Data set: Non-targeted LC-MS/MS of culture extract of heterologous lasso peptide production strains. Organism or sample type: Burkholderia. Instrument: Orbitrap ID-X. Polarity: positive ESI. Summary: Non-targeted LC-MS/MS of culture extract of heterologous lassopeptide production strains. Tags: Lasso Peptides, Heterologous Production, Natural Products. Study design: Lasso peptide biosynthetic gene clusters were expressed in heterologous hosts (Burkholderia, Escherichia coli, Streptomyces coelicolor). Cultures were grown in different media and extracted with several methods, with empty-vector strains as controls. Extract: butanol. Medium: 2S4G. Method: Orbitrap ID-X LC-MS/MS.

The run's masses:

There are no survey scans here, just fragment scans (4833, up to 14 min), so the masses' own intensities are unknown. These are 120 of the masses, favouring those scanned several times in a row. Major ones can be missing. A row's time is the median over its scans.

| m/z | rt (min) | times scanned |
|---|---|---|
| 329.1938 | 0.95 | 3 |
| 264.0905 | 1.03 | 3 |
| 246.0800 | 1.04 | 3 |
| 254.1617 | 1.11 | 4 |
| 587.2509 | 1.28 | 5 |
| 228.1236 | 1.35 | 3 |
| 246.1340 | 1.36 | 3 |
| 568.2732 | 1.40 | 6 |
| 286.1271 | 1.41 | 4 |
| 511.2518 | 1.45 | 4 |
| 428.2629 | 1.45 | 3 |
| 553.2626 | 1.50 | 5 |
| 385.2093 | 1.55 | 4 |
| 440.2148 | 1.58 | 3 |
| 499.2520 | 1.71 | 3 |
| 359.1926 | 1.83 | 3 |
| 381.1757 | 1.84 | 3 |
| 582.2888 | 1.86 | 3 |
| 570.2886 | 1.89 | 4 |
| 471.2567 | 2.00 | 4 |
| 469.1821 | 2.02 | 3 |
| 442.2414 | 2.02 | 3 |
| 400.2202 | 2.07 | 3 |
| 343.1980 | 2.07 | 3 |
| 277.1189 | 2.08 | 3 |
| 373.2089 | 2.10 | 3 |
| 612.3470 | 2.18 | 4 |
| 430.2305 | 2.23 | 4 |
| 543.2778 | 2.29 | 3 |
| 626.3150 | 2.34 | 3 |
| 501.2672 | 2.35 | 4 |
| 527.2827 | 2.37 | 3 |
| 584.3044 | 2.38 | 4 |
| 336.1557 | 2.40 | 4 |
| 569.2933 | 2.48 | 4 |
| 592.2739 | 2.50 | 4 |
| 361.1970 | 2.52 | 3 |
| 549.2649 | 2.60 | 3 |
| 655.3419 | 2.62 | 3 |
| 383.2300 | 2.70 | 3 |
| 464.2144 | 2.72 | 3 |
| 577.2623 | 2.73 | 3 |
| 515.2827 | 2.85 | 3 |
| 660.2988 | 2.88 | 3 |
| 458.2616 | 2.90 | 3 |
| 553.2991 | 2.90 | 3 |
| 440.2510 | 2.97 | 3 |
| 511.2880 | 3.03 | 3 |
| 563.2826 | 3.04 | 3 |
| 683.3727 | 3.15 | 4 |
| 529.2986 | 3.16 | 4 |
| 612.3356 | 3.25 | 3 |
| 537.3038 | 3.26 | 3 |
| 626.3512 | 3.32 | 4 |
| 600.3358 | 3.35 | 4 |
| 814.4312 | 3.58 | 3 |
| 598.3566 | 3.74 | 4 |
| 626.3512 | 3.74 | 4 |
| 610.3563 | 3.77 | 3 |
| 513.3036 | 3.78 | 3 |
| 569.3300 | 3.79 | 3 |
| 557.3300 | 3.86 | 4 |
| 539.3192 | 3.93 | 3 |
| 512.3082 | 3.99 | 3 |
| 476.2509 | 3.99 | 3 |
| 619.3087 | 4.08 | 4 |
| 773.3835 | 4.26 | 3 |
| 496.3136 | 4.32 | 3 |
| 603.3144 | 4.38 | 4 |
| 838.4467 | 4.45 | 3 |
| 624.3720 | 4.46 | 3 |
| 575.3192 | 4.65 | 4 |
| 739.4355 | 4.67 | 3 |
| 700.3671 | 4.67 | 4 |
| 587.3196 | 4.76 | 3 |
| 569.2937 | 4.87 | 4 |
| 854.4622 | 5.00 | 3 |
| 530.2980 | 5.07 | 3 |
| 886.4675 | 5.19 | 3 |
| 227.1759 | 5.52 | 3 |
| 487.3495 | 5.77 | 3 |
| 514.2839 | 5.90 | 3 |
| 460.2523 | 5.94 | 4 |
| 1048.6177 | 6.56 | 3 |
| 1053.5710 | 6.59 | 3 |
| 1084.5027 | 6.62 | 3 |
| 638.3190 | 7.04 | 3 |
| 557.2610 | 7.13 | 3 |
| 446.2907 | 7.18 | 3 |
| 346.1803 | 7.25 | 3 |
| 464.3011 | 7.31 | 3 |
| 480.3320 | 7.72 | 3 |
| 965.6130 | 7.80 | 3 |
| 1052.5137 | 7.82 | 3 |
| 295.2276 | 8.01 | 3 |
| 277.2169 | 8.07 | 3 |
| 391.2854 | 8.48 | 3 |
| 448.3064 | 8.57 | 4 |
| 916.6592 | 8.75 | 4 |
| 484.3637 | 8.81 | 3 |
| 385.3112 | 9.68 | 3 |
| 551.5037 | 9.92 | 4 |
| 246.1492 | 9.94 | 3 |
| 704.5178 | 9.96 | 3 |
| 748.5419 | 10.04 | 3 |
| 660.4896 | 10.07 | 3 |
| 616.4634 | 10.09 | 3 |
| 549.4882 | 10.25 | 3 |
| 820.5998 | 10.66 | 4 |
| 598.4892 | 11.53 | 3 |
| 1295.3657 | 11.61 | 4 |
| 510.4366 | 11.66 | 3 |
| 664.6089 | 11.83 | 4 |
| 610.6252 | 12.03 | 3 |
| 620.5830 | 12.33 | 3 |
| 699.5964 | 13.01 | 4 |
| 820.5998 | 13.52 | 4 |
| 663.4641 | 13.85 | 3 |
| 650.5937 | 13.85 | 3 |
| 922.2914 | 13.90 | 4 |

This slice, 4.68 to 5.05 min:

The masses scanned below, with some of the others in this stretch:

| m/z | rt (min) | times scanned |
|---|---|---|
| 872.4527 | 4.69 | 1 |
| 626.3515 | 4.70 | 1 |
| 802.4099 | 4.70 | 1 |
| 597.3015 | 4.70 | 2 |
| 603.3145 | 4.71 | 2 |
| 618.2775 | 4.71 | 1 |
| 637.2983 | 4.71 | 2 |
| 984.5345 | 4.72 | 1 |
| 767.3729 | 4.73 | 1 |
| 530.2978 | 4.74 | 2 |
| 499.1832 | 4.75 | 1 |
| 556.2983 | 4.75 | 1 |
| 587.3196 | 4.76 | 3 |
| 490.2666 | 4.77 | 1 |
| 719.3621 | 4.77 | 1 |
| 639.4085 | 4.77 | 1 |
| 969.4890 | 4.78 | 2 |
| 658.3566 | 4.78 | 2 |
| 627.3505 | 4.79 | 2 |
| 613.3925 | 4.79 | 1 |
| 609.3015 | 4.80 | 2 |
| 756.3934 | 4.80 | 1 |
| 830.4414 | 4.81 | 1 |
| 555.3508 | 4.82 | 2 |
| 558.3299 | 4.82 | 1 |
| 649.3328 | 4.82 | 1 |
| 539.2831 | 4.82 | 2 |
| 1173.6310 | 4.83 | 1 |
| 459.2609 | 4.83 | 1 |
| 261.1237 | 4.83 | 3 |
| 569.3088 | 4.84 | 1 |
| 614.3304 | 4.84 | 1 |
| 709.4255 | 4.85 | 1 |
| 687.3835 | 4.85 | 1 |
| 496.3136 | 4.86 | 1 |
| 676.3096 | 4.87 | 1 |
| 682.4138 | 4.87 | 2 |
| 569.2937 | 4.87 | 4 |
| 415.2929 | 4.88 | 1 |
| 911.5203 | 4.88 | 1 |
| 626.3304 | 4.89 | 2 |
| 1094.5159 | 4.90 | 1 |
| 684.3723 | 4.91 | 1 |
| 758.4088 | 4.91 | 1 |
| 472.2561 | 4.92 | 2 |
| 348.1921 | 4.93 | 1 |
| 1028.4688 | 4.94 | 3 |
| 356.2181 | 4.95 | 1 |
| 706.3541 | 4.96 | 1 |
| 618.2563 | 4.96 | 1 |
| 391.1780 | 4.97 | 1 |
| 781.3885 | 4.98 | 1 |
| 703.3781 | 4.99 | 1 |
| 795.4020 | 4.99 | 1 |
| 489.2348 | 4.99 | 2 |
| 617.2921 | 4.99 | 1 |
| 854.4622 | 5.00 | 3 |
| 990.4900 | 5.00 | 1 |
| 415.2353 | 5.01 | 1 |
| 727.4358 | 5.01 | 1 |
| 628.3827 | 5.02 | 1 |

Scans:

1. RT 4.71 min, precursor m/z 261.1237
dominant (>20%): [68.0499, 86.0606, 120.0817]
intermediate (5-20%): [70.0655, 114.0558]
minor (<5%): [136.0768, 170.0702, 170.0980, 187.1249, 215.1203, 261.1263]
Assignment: [M+H]+ of C14H16N2O3; best candidate, uncertain: cyclo(Phe-4-Hyp), O=C1C(Cc2ccccc2)N=C(O)C2CC(O)CN12. Estimated probability 0.57. Class: Carboxylic acids and derivatives.
Possible structures for C14H16N2O3 [M+H]+ (probability): cyclo(Phe-4-Hyp), O=C1C(Cc2ccccc2)N=C(O)C2CC(O)CN12 57%; cyclo(-L-Phe-D-6-Hyp), O=C1C(Cc2ccccc2)N=C(O)C2(O)CCCN12 10%; not listed 33%
Peak formulas, by exact mass: 68.0499 = C4H6N+; 70.0655 = C4H8N+; 86.0606 = C4H8NO+; 114.0558 = C5H8NO2+; 120.0817 = C8H10N+; 261.1263 = C14H17N2O3+ precursor

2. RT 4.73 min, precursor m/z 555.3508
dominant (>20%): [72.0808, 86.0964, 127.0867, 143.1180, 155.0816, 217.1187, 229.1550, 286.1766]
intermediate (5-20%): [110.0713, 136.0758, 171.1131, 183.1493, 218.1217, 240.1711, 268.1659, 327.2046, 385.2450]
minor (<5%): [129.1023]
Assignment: C26H47N6O7+; most likely C26H46N6O7 as [M+H]+. No structure assigned. Estimated probability 0.99.
Peak formulas, by exact mass: 72.0808 = C4H10N+; 86.0964 = C5H12N+; 110.0713 = C5H8N3+; 127.0867 = C6H11N2O+; 129.1023 = C6H13N2O+; 136.0758 = C8H10NO+; 143.1180 = C7H15N2O+; 155.0816 = C7H11N2O2+; 171.1131 = C8H15N2O2+; 183.1493 = C10H19N2O+; 217.1187 = C9H17N2O4+; 229.1550 = C11H21N2O3+; 240.1711 = C12H22N3O2+; 268.1659 = C13H22N3O3+; 286.1766 = C13H24N3O4+; 385.2450 = C18H33N4O5+

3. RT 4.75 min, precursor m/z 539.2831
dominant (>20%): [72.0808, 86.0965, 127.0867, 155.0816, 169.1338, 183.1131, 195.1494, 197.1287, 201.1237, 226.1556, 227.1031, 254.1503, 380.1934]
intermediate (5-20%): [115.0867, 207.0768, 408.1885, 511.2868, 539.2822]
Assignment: C24H39N6O8+; most likely C24H38N6O8 as [M+H]+. No structure assigned. Estimated probability 0.97. Class: Carboxylic acids and derivatives.
Peak formulas, by exact mass: 72.0808 = C4H10N+; 86.0965 = C5H12N+; 115.0867 = C5H11N2O+; 127.0867 = C6H11N2O+; 155.0816 = C7H11N2O2+; 169.1338 = C9H17N2O+; 183.1131 = C9H15N2O2+; 195.1494 = C11H19N2O+; 197.1287 = C10H17N2O2+; 201.1237 = C9H17N2O3+; 207.0768 = C10H11N2O3+; 226.1556 = C11H20N3O2+; 254.1503 = C12H20N3O3+; 380.1934 = C17H26N5O5+; 408.1885 = C18H26N5O6+; 511.2868 = C23H39N6O7+ (CO lost); 539.2822 = C24H39N6O8+ precursor

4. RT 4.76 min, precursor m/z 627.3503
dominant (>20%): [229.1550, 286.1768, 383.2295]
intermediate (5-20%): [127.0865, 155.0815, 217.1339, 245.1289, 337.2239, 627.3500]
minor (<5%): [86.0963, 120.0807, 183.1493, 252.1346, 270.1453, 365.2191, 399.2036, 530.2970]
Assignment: [M+H]+ of C32H46N6O7; probably Isoleucine, L-prolyl-phenylalanyl-prolylglycyl-prolyl-, CCC(C)C(NC(=O)C1CCCN1C(=O)CNC(=O)C1CCCN1C(=O)C(Cc1ccccc1)NC(=O)C1CCCN1)C(=O)O or a near isomer. Estimated probability 0.72. Class: Polypeptides.
Peak formulas, by exact mass: 127.0865 = C6H11N2O+; 155.0815 = C7H11N2O2+; 183.1493 = C10H19N2O+; 217.1339 = C13H17N2O+; 229.1550 = C11H21N2O3+; 245.1289 = C14H17N2O2+; 270.1453 = C12H20N3O4+; 286.1768 = C13H24N3O4+; 337.2239 = C17H29N4O3+; 383.2295 = C18H31N4O5+; 399.2036 = C21H27N4O4+; 627.3500 = C32H47N6O7+ precursor

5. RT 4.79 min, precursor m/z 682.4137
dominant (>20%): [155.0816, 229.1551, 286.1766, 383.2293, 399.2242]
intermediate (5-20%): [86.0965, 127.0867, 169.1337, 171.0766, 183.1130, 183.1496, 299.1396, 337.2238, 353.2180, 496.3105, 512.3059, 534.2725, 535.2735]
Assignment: C32H56N7O9+; most likely C32H55N7O9 as [M+H]+. No structure assigned. This scan alone may not settle the call. Estimated probability 0.72.
Peak formulas, by exact mass: 86.0965 = C5H12N+; 127.0867 = C6H11N2O+; 155.0816 = C7H11N2O2+; 169.1337 = C9H17N2O+; 171.0766 = C7H11N2O3+; 183.1130 = C9H15N2O2+; 183.1496 = C10H19N2O+; 229.1551 = C11H21N2O3+; 299.1396 = C17H19N2O3+; 337.2238 = C17H29N4O3+; 399.2242 = C18H31N4O6+; 512.3059 = C19H42N7O9+; 535.2735 = C24H37N7O7+•

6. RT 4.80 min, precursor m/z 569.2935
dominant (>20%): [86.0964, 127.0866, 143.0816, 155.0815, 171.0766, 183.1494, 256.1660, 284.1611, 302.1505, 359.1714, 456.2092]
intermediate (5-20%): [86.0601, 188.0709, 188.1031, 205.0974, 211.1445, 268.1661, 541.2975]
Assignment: Best ion formula, uncertain: C25H41N6O9+. Estimated probability 0.59.
Possible structures for C25H40N6O9 [M+H]+ (probability): CC(C)CC1NC(=O)C2CCCN2C(=O)C(C)NC(=O)C(C)NC(=O)C(C(C)O)NC(=O)C(CC(=O)O)NC1=O 9%; CC(C)CC(NC(=O)C1CCCN1C(=O)CNC(=O)C1CCCN1C(=O)CN)C(=O)NC(CCC(=O)O)C(=O)O (in silico) 5%; not listed 86%
Peak formulas, by exact mass: 86.0601 = C4H8NO+; 86.0964 = C5H12N+; 127.0866 = C6H11N2O+; 143.0816 = C6H11N2O2+; 155.0815 = C7H11N2O2+; 171.0766 = C7H11N2O3+; 183.1494 = C10H19N2O+; 188.0709 = C11H10NO2+; 188.1031 = C7H14N3O3+; 205.0974 = C11H13N2O2+; 211.1445 = C11H19N2O2+; 256.1660 = C12H22N3O3+; 268.1661 = C13H22N3O3+; 284.1611 = C13H22N3O4+; 302.1505 = C16H20N3O3+; 456.2092 = C19H30N5O8+; 541.2975 = C24H41N6O8+ (CO lost)

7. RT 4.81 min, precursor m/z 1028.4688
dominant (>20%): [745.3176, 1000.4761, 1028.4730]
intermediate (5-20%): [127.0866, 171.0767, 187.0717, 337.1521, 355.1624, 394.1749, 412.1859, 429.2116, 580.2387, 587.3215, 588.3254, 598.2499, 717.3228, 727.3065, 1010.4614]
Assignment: By mass alone: 171.0767 C7H11N2O3+, 127.0866 C6H11N2O+. No confident formula. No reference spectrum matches.

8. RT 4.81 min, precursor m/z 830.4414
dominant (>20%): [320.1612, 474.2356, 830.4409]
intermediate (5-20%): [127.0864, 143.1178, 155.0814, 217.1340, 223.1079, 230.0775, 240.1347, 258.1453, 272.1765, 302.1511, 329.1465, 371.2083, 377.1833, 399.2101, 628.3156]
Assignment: By mass alone: 155.0814 C7H11N2O2+, 143.1178 C7H15N2O+, 127.0864 C6H11N2O+. No confident formula. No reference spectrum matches.

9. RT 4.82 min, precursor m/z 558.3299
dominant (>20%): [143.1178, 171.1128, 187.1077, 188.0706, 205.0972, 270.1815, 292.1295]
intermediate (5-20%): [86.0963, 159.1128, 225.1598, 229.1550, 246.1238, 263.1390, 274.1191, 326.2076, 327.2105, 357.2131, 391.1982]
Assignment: C29H44N5O6+; most likely C29H43N5O6 as [M+H]+. No structure assigned. Estimated probability 0.77.
Peak formulas, by exact mass: 86.0963 = C5H12N+; 143.1178 = C7H15N2O+; 159.1128 = C7H15N2O2+; 171.1128 = C8H15N2O2+; 187.1077 = C8H15N2O3+; 188.0706 = C11H10NO2+; 205.0972 = C11H13N2O2+; 225.1598 = C12H21N2O2+; 229.1550 = C11H21N2O3+; 246.1238 = C13H16N3O2+; 263.1390 = C14H19N2O3+; 270.1815 = C13H24N3O3+; 274.1191 = C14H16N3O3+; 292.1295 = C14H18N3O4+; 326.2076 = C16H28N3O4+; 357.2131 = C16H29N4O5+; 391.1982 = C19H27N4O5+

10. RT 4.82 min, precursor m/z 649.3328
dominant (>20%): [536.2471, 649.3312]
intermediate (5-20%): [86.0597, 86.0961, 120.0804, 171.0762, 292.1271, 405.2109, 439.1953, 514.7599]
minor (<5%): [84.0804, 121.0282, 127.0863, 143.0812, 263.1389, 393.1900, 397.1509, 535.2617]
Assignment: Appears at about the same time as scan 4, and the two masses fit one molecule, C32H46N6O7, as [M+H]+ there and [M+Na]+ here. Tentatively Isoleucine, L-prolyl-phenylalanyl-prolylglycyl-prolyl-, CCC(C)C(NC(=O)C1CCCN1C(=O)CNC(=O)C1CCCN1C(=O)C(Cc1ccccc1)NC(=O)C1CCCN1)C(=O)O or a related isomer (C32H46N6O7, [M+Na]+). Estimated probability 0.66. Class: Polypeptides.
Peak formulas, by exact mass: 84.0804 = C5H10N+; 86.0597 = C4H8NO+; 86.0961 = C5H12N+; 120.0804 = C8H10N+; 171.0762 = C7H11N2O3+; 263.1389 = C14H19N2O3+; 292.1271 = C12H19N3NaO4+; 536.2471 = C26H35N5NaO6+; 649.3312 = C32H46N6NaO7+ precursor

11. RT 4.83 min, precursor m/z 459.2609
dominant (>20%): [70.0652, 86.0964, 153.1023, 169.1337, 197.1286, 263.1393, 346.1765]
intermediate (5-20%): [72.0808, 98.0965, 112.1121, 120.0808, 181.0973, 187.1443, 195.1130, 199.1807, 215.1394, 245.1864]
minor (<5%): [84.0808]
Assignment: Best ion formula, uncertain: C24H35N4O5+. Estimated probability 0.63.
Peak formulas, by exact mass: 70.0652 = C4H8N+; 72.0808 = C4H10N+; 84.0808 = C5H10N+; 86.0964 = C5H12N+; 98.0965 = C6H12N+; 112.1121 = C7H14N+; 120.0808 = C8H10N+; 153.1023 = C8H13N2O+; 169.1337 = C9H17N2O+; 181.0973 = C9H13N2O2+; 187.1443 = C9H19N2O2+; 195.1130 = C10H15N2O2+; 197.1286 = C10H17N2O2+; 199.1807 = C11H23N2O+; 215.1394 = C10H19N2O3+; 245.1864 = C12H25N2O3+; 263.1393 = C14H19N2O3+; 346.1765 = C18H24N3O4+

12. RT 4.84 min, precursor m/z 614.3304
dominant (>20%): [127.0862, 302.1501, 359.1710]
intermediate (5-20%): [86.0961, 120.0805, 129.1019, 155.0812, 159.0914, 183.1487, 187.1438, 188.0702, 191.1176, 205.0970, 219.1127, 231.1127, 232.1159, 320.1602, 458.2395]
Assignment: C30H44N7O7+; most likely C30H43N7O7 as [M+H]+. No structure assigned. Estimated probability 0.96. Class: Polypeptides.
Peak formulas, by exact mass: 86.0961 = C5H12N+; 120.0805 = C8H10N+; 127.0862 = C6H11N2O+; 129.1019 = C6H13N2O+; 155.0812 = C7H11N2O2+; 159.0914 = C10H11N2+; 183.1487 = C10H19N2O+; 187.1438 = C9H19N2O2+; 188.0702 = C11H10NO2+; 191.1176 = C11H15N2O+; 205.0970 = C11H13N2O2+; 219.1127 = C12H15N2O2+; 231.1127 = C13H15N2O2+; 302.1501 = C16H20N3O3+; 320.1602 = C16H22N3O4+; 359.1710 = C18H23N4O4+; 458.2395 = C23H32N5O5+

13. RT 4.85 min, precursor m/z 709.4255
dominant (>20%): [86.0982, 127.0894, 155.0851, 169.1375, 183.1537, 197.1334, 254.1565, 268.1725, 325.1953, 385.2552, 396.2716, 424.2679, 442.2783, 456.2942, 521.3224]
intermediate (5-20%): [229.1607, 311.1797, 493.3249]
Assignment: By mass alone: 155.0851 C12H11+. No confident formula. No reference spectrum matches.

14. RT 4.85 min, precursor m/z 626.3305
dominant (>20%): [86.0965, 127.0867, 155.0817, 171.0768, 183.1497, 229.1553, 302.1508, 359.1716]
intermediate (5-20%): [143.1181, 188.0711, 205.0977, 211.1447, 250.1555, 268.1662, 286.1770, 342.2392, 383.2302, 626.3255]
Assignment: C31H44N7O7+; most likely C31H43N7O7 as [M+H]+. No structure assigned. Estimated probability 0.81.
Possible structures for C31H43N7O7 [M+H]+ (probability): CC(C)CC(NC(=O)C1CCCN1C(=O)CN)C(=O)NCC(=O)N1CCCC1C(=O)NC(Cc1c[nH]c2ccccc12)C(=O)O (in silico) 10%; CCC(C)C(NC(=O)C1CCCN1C(=O)CN)C(=O)NCC(=O)N1CCCC1C(=O)NC(Cc1c[nH]c2ccccc12)C(=O)O (in silico) 5%; not listed 85%
Peak formulas, by exact mass: 86.0965 = C5H12N+; 127.0867 = C6H11N2O+; 143.1181 = C7H15N2O+; 155.0817 = C7H11N2O2+; 171.0768 = C7H11N2O3+; 183.1497 = C10H19N2O+; 188.0711 = C11H10NO2+; 205.0977 = C11H13N2O2+; 211.1447 = C11H19N2O2+; 229.1553 = C11H21N2O3+; 250.1555 = C13H20N3O2+; 268.1662 = C13H22N3O3+; 302.1508 = C16H20N3O3+; 359.1716 = C18H23N4O4+; 383.2302 = C18H31N4O5+; 626.3255 = C31H44N7O7+ precursor

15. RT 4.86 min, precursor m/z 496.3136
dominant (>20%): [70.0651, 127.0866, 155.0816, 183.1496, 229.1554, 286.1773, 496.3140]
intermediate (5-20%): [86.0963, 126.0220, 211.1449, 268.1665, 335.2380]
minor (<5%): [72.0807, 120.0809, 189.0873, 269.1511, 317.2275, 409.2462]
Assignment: C24H42N5O6+; most likely C24H41N5O6 as [M+H]+. No structure assigned. Estimated probability 0.99. Class: Polypeptides.
Peak formulas, by exact mass: 70.0651 = C4H8N+; 86.0963 = C5H12N+; 127.0866 = C6H11N2O+; 155.0816 = C7H11N2O2+; 183.1496 = C10H19N2O+; 189.0873 = C7H13N2O4+; 211.1449 = C11H19N2O2+; 229.1554 = C11H21N2O3+; 268.1665 = C13H22N3O3+; 496.3140 = C24H42N5O6+ precursor

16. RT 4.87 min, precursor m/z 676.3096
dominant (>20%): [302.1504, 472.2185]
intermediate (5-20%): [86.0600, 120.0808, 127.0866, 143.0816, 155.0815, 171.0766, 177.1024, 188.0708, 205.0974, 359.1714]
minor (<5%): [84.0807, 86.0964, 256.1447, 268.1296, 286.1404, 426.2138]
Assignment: C34H42N7O8+; most likely C34H41N7O8 as [M+H]+. No structure assigned. Estimated probability 0.99. Class: Carboxylic acids and derivatives.
Peak formulas, by exact mass: 84.0807 = C5H10N+; 86.0600 = C4H8NO+; 120.0808 = C8H10N+; 127.0866 = C6H11N2O+; 143.0816 = C6H11N2O2+; 155.0815 = C7H11N2O2+; 171.0766 = C7H11N2O3+; 177.1024 = C10H13N2O+; 188.0708 = C11H10NO2+; 205.0974 = C11H13N2O2+; 302.1504 = C16H20N3O3+; 472.2185 = C23H30N5O6+

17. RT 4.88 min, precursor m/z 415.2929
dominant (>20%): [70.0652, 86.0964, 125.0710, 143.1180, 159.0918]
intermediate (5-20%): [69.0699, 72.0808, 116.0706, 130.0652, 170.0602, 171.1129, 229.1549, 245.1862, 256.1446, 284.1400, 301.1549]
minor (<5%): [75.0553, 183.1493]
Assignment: C20H39N4O5+; most likely C20H38N4O5 as [M+H]+. No structure assigned. Estimated probability 0.95.
Peak formulas, by exact mass: 69.0699 = C5H9+; 70.0652 = C4H8N+; 72.0808 = C4H10N+; 75.0553 = C2H7N2O+; 86.0964 = C5H12N+; 116.0706 = C5H10NO2+; 125.0710 = C6H9N2O+; 130.0652 = C9H8N+; 143.1180 = C7H15N2O+; 159.0918 = C10H11N2+; 170.0602 = C11H8NO+; 171.1129 = C8H15N2O2+; 183.1493 = C10H19N2O+; 229.1549 = C11H21N2O3+; 245.1862 = C12H25N2O3+

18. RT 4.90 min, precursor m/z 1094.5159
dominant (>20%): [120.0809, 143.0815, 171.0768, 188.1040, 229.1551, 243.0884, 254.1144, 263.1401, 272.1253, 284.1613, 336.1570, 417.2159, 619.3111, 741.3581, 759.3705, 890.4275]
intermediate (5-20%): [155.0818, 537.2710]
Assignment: Best ion formula, uncertain: C51H72N11O16+. Estimated probability 0.61.
Peak formulas, by exact mass: 120.0809 = C8H10N+; 143.0815 = C6H11N2O2+; 155.0818 = C7H11N2O2+; 171.0768 = C7H11N2O3+; 188.1040 = C7H14N3O3+; 229.1551 = C11H21N2O3+; 243.0884 = C12H11N4O2+; 263.1401 = C14H19N2O3+

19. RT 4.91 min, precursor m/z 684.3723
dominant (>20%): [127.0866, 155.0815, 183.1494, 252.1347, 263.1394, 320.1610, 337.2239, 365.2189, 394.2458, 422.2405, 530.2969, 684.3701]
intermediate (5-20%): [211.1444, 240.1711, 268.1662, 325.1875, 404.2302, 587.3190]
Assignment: C34H50N7O8+; most likely C34H49N7O8 as [M+H]+. No structure assigned. Estimated probability 0.98. Class: Polypeptides.
Possible structures for C34H49N7O8 [M+H]+ (probability): CC(C)CC(NC(=O)C1CCCN1C(=O)CNC(=O)C1CCCN1)C(=O)NCC(=O)N1CCCC1C(=O)NC(Cc1ccccc1)C(=O)O (in silico) 6%; CCC(C)C(NC(=O)C1CCCN1C(=O)CNC(=O)C1CCCN1)C(=O)NCC(=O)N1CCCC1C(=O)NC(Cc1ccccc1)C(=O)O (in silico) 6%; not listed 88%
Peak formulas, by exact mass: 127.0866 = C6H11N2O+; 155.0815 = C7H11N2O2+; 183.1494 = C10H19N2O+; 211.1444 = C11H19N2O2+; 240.1711 = C12H22N3O2+; 252.1347 = C12H18N3O3+; 263.1394 = C14H19N2O3+; 268.1662 = C13H22N3O3+; 325.1875 = C15H25N4O4+; 337.2239 = C17H29N4O3+; 365.2189 = C18H29N4O4+; 394.2458 = C19H32N5O4+; 404.2302 = C20H30N5O4+; 422.2405 = C20H32N5O5+; 530.2969 = C27H40N5O6+; 587.3190 = C29H43N6O7+ (C5H7NO lost); 684.3701 = C34H50N7O8+ precursor

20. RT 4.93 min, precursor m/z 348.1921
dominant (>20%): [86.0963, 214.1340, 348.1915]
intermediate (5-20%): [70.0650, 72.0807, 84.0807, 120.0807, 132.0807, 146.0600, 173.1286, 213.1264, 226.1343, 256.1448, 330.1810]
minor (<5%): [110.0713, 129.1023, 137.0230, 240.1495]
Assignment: Best ion formula, uncertain: C18H26N3O4+. Another ion of the same compound would help confirm this. Estimated probability 0.63.
Peak formulas, by exact mass: 70.0650 = C4H8N+; 72.0807 = C4H10N+; 84.0807 = C5H10N+; 86.0963 = C5H12N+; 110.0713 = C5H8N3+; 120.0807 = C8H10N+; 129.1023 = C6H13N2O+; 132.0807 = C9H10N+; 137.0230 = C7H5O3+; 146.0600 = C9H8NO+; 173.1286 = C8H17N2O2+; 213.1264 = C13H15N3+•; 214.1340 = C13H16N3+; 226.1343 = C14H16N3+; 240.1495 = C15H18N3+; 256.1448 = C15H18N3O+ (C3H8O3 lost); 330.1810 = C18H24N3O3+ (H2O lost); 348.1915 = C18H26N3O4+ precursor

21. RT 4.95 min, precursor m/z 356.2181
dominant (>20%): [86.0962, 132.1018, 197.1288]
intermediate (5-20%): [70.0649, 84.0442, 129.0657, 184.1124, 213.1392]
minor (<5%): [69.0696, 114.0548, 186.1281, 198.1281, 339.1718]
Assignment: The ion is C17H30N3O5+. Estimated probability 1.00.
Peak formulas, by exact mass: 70.0649 = C4H8N+; 84.0442 = C4H6NO+; 86.0962 = C5H12N+; 129.0657 = C5H9N2O2+; 132.1018 = C6H14NO2+; 184.1124 = C13H14N+; 197.1288 = C10H17N2O2+; 213.1392 = C14H17N2+

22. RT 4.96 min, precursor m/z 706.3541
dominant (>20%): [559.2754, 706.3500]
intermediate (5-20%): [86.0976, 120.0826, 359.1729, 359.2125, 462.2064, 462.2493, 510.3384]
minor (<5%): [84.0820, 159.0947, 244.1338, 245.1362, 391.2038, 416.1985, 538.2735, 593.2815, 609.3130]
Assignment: Comes out with scan 19, and the two masses fit one molecule, C34H49N7O8, as [M+H]+ there and [M+Na]+ here. That would make the ion C34H49N7NaO8+.
Peak formulas, by exact mass: 244.1338 = C15H18NO2+; 538.2735 = C25H37N7NaO5+; 706.3500 = C34H49N7NaO8+ precursor

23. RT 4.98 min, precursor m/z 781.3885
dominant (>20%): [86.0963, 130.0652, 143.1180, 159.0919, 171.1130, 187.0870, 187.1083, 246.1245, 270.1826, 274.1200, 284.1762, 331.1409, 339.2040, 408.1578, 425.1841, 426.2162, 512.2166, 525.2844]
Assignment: C38H53N8O10+; most likely C38H52N8O10 as [M+H]+. No structure assigned. Estimated probability 0.95. Class: Polypeptides.
Peak formulas, by exact mass: 86.0963 = C5H12N+; 130.0652 = C9H8N+; 143.1180 = C7H15N2O+; 159.0919 = C10H11N2+; 171.1130 = C8H15N2O2+; 187.0870 = C11H11N2O+; 187.1083 = C8H15N2O3+; 246.1245 = C13H16N3O2+; 274.1200 = C16H18O4+•; 284.1762 = C17H22N3O+; 408.1578 = C23H18N7O+; 425.1841 = C23H21N8O+

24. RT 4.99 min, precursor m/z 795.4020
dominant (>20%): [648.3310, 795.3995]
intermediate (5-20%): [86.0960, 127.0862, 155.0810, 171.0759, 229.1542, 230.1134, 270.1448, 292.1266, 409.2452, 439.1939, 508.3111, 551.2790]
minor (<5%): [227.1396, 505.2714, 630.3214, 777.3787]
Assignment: C37H56N8NaO10+; most likely C37H56N8O10 as [M+Na]+. No structure assigned. Estimated probability 0.78. Class: Carboxylic acids and derivatives. Another ion of the same compound would help confirm this.
Peak formulas, by exact mass: 86.0960 = C5H12N+; 127.0862 = C6H11N2O+; 155.0810 = C7H11N2O2+; 171.0759 = C7H11N2O3+; 227.1396 = C11H19N2O3+; 229.1542 = C11H21N2O3+; 292.1266 = C12H19N3NaO4+; 630.3214 = C28H45N7NaO8+; 795.3995 = C37H56N8NaO10+ precursor

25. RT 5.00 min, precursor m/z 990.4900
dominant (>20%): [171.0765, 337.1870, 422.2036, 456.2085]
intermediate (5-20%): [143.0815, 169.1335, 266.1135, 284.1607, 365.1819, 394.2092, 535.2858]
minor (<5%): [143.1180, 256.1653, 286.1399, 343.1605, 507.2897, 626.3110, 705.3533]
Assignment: By mass alone: 171.0765 C7H11N2O3+, 169.1335 C9H17N2O+, 143.0815 C6H11N2O2+. No confident formula. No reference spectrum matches.

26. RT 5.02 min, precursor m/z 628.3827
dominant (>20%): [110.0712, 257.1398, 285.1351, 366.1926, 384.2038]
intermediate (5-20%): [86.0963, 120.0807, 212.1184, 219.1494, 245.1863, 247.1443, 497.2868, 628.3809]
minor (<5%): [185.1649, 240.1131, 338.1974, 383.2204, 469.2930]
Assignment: C32H50N7O6+; most likely C32H49N7O6 as [M+H]+. No structure assigned. Estimated probability 0.99.
Peak formulas, by exact mass: 86.0963 = C5H12N+; 110.0712 = C5H8N3+; 120.0807 = C8H10N+; 212.1184 = C13H14N3+; 219.1494 = C13H19N2O+; 245.1863 = C12H25N2O3+; 247.1443 = C14H19N2O2+; 257.1398 = C14H17N4O+; 285.1351 = C15H17N4O2+; 384.2038 = C20H26N5O3+; 497.2868 = C26H37N6O4+; 628.3809 = C32H50N7O6+ precursor

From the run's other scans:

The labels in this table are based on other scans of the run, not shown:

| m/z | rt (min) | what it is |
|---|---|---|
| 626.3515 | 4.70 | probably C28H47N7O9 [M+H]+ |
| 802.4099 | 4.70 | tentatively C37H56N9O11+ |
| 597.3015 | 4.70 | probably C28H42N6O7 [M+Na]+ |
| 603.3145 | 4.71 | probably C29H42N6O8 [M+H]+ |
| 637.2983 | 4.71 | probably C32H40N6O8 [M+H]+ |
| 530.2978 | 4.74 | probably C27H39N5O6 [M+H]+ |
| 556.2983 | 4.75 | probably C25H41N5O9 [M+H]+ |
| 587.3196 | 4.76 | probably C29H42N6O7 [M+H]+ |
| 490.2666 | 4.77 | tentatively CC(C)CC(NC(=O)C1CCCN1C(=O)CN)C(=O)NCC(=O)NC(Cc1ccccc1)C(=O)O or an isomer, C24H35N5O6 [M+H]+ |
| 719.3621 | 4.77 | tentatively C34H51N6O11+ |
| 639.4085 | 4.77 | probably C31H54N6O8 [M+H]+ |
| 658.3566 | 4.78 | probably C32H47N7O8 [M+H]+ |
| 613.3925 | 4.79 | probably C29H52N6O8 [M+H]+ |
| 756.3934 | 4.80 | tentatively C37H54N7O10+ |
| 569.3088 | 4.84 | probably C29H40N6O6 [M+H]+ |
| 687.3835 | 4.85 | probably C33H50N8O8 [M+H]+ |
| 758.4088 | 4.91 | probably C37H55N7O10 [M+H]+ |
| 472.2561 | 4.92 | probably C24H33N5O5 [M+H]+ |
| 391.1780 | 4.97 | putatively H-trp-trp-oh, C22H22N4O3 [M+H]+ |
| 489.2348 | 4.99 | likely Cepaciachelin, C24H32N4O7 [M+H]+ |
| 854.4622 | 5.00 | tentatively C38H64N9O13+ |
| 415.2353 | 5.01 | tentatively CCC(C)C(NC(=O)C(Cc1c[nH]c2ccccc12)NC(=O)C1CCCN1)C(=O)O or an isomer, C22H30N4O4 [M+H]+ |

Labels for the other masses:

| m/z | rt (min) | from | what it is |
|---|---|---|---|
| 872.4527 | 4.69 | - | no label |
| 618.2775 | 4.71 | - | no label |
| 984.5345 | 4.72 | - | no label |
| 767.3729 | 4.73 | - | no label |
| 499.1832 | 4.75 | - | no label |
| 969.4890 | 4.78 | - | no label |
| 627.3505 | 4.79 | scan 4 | likely Isoleucine, L-prolyl-phenylalanyl-prolylglycyl-prolyl- or an isomer, C32H46N6O7 [M+H]+ |
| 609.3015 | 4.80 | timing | probably [M+Na]+ of the molecule that gives 587.3196 (C29H42N6O7) |
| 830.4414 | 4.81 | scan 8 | no label |
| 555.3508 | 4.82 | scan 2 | probably C26H46N6O7 [M+H]+ |
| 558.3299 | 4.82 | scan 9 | probably C29H43N5O6 [M+H]+ |
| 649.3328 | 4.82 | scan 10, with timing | probably [M+Na]+ of the molecule that gives 627.3505 (C32H46N6O7) |
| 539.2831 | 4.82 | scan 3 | probably C24H38N6O8 [M+H]+ |
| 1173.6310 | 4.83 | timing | probably [2M+H]+ of the molecule that gives 587.3196 (C29H42N6O7) |
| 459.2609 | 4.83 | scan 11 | tentatively C24H35N4O5+ |
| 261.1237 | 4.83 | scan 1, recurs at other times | tentatively cyclo(Phe-4-Hyp), C14H16N2O3 [M+H]+ (perhaps background, or a peak's tail) |
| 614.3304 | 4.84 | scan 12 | probably C30H43N7O7 [M+H]+ |
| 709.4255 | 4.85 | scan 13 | no label |
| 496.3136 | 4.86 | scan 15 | probably C24H41N5O6 [M+H]+ |
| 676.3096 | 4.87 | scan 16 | probably C34H41N7O8 [M+H]+ |
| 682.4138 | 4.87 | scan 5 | probably C32H55N7O9 [M+H]+ |
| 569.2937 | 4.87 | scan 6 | tentatively C25H41N6O9+ |
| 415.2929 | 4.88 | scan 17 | probably C20H38N4O5 [M+H]+ |
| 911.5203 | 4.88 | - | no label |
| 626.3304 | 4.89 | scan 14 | probably C31H43N7O7 [M+H]+ |
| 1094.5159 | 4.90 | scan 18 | tentatively C51H72N11O16+ |
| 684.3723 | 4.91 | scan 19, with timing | probably [M+H]+ of the molecule that gives 706.3541 (C34H49N7O8) |
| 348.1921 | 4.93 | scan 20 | tentatively C18H26N3O4+ |
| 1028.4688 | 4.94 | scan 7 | no label |
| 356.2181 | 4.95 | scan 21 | C17H30N3O5+ |
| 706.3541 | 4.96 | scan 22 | probably C34H49N7O8 [M+Na]+ |
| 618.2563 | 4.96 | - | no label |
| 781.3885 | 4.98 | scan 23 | probably C38H52N8O10 [M+H]+ |
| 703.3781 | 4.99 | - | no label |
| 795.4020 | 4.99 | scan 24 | probably C37H56N8O10 [M+Na]+ |
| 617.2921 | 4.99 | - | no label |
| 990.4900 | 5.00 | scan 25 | no label |
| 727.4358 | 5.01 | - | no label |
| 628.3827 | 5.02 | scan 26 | probably C32H49N7O6 [M+H]+ |

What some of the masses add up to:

- At 4.76 min, 3 masses probably come from one molecule, C29H42N6O7: 587.3196 [M+H]+, 609.3015 [M+Na]+ and 1173.6310 [2M+H]+.
- At 4.79 min, 2 masses probably come from one molecule, likely Isoleucine, L-prolyl-phenylalanyl-prolylglycyl-prolyl- or an isomer (C32H46N6O7): 627.3505 [M+H]+ and 649.3328 [M+Na]+.
- At 4.96 min, 2 masses probably come from one molecule, C34H49N7O8: 706.3541 [M+Na]+ and 684.3723 [M+H]+.